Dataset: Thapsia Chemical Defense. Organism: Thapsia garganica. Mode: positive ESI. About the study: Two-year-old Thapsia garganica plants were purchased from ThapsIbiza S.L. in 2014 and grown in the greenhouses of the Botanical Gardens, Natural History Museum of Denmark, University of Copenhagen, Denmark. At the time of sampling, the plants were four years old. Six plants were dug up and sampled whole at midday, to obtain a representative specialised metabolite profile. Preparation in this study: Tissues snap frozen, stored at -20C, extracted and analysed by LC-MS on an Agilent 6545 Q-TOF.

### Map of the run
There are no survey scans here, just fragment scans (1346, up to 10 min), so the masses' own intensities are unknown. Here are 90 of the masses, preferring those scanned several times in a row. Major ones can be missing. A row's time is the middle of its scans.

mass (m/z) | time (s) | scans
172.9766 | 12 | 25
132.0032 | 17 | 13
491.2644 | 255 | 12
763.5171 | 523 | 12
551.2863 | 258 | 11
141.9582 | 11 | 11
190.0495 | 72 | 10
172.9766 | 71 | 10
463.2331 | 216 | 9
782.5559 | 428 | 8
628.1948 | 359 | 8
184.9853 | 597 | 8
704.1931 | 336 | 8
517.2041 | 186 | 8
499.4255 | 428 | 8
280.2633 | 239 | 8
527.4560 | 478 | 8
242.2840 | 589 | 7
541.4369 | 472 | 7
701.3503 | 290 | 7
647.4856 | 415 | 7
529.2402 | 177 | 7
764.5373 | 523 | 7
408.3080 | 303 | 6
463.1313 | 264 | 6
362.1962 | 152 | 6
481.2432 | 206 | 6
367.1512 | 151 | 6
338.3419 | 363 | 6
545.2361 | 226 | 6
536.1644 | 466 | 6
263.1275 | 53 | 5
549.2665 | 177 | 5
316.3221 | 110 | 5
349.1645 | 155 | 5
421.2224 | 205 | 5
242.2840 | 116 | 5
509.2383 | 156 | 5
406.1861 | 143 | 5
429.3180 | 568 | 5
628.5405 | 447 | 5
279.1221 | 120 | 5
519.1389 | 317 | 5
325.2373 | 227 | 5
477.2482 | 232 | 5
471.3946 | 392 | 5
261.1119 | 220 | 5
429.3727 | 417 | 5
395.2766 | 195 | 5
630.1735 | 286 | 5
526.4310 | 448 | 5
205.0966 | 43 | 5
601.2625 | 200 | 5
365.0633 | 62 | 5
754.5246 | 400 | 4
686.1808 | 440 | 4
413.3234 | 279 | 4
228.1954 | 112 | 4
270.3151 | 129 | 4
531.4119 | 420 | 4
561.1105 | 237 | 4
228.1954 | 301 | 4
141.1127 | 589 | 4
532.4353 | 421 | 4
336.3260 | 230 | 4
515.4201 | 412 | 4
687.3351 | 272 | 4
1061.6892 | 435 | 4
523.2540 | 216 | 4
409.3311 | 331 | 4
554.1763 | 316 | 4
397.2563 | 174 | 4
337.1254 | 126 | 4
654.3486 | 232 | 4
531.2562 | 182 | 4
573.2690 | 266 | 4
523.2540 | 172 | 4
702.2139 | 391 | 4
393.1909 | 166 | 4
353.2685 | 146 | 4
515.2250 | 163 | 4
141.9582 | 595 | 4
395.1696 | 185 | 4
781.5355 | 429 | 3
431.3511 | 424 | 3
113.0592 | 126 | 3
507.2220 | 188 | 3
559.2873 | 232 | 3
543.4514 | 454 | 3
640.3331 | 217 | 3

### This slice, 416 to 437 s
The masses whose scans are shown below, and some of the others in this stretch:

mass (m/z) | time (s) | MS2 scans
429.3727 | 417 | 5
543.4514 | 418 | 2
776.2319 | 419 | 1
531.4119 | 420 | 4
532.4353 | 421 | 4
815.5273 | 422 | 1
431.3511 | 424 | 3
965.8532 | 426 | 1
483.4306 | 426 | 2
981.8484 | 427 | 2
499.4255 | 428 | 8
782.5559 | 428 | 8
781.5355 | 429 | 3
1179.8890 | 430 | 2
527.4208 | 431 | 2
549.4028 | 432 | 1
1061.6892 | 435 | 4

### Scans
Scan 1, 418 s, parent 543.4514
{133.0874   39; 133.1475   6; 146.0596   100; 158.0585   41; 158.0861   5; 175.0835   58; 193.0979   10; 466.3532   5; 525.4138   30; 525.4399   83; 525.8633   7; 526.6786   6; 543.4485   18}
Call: Losses from the precursor: H2O to 525.4399. Best ion formula, uncertain: C34H59N2O3+. This scan alone may not settle the call.

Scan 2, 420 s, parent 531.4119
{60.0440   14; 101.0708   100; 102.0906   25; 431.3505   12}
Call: Small ions: 101.0708 C4H9N2O+, 60.0440 C2H6NO+. Ranked ion formulas (unconfirmed): C32H55N2O4+, score 0.12.

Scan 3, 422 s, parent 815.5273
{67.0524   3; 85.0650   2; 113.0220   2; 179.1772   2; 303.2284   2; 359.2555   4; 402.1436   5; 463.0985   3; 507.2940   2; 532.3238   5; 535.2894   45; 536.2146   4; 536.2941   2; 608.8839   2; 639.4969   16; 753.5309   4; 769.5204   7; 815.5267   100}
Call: Losses from the precursor: CH2O2 to 769.5204, C6H8O6 to 639.4969.

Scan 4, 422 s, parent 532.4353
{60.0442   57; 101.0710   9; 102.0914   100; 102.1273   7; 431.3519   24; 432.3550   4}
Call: Small ions: 102.1273 C6H16N+, 101.0710 C4H9N2O+, 60.0442 C2H6NO+.

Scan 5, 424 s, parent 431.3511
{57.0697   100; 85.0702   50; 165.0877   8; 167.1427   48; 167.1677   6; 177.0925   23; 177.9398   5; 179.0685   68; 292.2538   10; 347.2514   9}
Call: Best ion formula, uncertain: C28H47O3+.

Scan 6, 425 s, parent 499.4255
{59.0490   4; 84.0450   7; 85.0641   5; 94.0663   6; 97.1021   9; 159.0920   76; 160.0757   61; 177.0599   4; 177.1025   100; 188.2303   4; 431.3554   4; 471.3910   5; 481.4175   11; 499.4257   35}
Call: The ion is C32H55N2O2+. Class: Indoles and derivatives.

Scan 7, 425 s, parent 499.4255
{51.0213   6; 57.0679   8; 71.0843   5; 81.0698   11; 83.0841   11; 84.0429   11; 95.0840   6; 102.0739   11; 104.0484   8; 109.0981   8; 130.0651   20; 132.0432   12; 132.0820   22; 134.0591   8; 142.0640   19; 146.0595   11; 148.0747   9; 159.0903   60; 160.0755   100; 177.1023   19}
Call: Ion C32H55N2O2+, likely [M+H]+ of C32H54N2O2; structure open. Class: Indoles and derivatives.
Structure candidates for C32H54N2O2 [M+H]+, most likely first:
- N-behenoyl-5-hydroxytryptamide, CCCCCCCCCCCCCCCCCCCCCC(=O)NCCc1c[nH]c2ccc(O)cc12 0.20
- N-[2-(1-hydroxyindol-3-yl)ethyl]docosanamide, CCCCCCCCCCCCCCCCCCCCCC(=O)NCCc1cn(O)c2ccccc12 0.07
- something else 0.73

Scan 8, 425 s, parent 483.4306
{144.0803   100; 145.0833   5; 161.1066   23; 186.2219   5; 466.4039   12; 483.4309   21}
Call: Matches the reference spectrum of Tryptamide 482.4. Formula C32H54N2O, ion [M+H]+, structure CCCCCCCCCCCCCCCCCCCCCC(O)=NCCc1c[nH]c2ccccc12. Branching and double-bond position are not determined by this spectrum. (Indoles and derivatives)

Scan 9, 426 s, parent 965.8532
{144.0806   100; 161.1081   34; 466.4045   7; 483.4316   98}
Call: Comes out with scan 8, and together they fit one molecule, C32H54N2O, as [M+H]+ there and [2M+H]+ here. Tentatively Tryptamide 482.4, CCCCCCCCCCCCCCCCCCCCCC(=O)NCCc1c[nH]c2ccccc12 or a related isomer (C32H54N2O, [2M+H]+). Class: Indoles and derivatives. Another ion of the same compound would help confirm this.

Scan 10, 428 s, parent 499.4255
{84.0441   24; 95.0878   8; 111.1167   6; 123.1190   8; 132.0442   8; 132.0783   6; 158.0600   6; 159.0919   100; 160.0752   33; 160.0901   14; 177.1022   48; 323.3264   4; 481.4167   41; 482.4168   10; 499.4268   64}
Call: C32H54N2O2, [M+H]+: N-behenoyl-5-hydroxytryptamide or an isomer (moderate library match). CCCCCCCCCCCCCCCCCCCCCC(=O)NCCc1c[nH]c2ccc(O)cc12 Chain, branch and double-bond positions are not determined. (Organoheterocyclic compounds > Indoles and derivatives)

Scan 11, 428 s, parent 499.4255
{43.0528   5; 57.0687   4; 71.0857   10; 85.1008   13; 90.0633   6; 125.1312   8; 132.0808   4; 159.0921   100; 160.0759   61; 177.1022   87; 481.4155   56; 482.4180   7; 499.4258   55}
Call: Level 3: C32H54N2O2 | [M+H]+ | N-behenoyl-5-hydroxytryptamide or isomer | c1cc(O)cc2c(CCNC(=O)CCCCCCCCCCCCCCCCCCCCC)c[nH]c12 Chain, branch and double-bond positions are not determined. Class: Indoles and derivatives.

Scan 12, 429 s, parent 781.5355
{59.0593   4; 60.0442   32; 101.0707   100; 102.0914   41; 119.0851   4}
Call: Small ions: 101.0707 C4H9N2O+, 60.0442 C2H6NO+.

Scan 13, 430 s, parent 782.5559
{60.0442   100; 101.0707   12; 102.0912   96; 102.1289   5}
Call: Small ions: 101.0707 C4H9N2O+, 60.0442 C2H6NO+.

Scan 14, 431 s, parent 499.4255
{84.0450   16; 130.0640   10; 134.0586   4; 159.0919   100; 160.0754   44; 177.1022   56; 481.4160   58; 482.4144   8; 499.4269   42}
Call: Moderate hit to N-behenoyl-5-hydroxytryptamide, CCCCCCCCCCCCCCCCCCCCCC(=O)NCCc1c[nH]c2ccc(O)cc12; C32H54N2O2 as [M+H]+. The formula is firmer than the structure. The spectrum does not place double bonds or branches. Belongs to Indoles and derivatives.

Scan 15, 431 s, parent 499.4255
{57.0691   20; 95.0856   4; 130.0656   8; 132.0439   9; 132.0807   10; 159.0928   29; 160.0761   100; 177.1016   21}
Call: The ion is C32H55N2O2+. Class: Indoles and derivatives.

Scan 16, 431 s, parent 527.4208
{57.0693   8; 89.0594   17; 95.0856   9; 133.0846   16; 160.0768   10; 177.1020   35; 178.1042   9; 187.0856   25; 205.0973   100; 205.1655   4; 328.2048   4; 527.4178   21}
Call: Best ion formula, uncertain: C33H55N2O3+. This scan alone may not settle the call.

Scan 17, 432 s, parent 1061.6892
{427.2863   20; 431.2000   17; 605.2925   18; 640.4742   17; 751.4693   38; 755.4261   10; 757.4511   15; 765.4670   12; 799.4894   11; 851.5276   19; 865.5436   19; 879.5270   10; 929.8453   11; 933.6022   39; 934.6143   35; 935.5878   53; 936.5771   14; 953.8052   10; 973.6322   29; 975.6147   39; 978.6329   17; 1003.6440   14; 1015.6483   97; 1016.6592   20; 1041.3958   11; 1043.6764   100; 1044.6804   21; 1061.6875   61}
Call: Losses from the precursor: H2O to 1043.6764, C2H6O to 1015.6483.

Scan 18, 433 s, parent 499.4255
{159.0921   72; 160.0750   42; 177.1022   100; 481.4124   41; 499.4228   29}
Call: The ion is C32H55N2O2+. Class: Indoles and derivatives.

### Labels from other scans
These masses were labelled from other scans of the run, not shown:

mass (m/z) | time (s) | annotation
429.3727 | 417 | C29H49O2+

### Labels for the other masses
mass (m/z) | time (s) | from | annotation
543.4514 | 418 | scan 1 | tentatively C34H59N2O3+
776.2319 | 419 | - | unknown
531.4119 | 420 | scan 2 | unknown
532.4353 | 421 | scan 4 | unknown
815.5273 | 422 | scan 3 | unknown
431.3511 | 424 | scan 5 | tentatively C28H47O3+
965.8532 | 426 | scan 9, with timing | probably [2M+H]+ of the molecule that gives 483.4306 (putatively Tryptamide 482.4 or an isomer)
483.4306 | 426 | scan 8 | putatively Tryptamide 482.4 or an isomer, C32H54N2O [M+H]+
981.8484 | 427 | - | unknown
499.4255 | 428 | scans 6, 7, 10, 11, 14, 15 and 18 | tentatively N-behenoyl-5-hydroxytryptamide or an isomer, C32H54N2O2 [M+H]+
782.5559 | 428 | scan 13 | unknown
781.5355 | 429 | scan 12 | unknown
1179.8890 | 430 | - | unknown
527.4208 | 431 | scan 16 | tentatively C33H55N2O3+
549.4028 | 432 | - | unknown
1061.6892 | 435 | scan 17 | unknown

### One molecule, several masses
- At 426 s, 2 masses probably come from one molecule, putatively Tryptamide 482.4 or an isomer (C32H54N2O): 483.4306 [M+H]+ and 965.8532 [2M+H]+.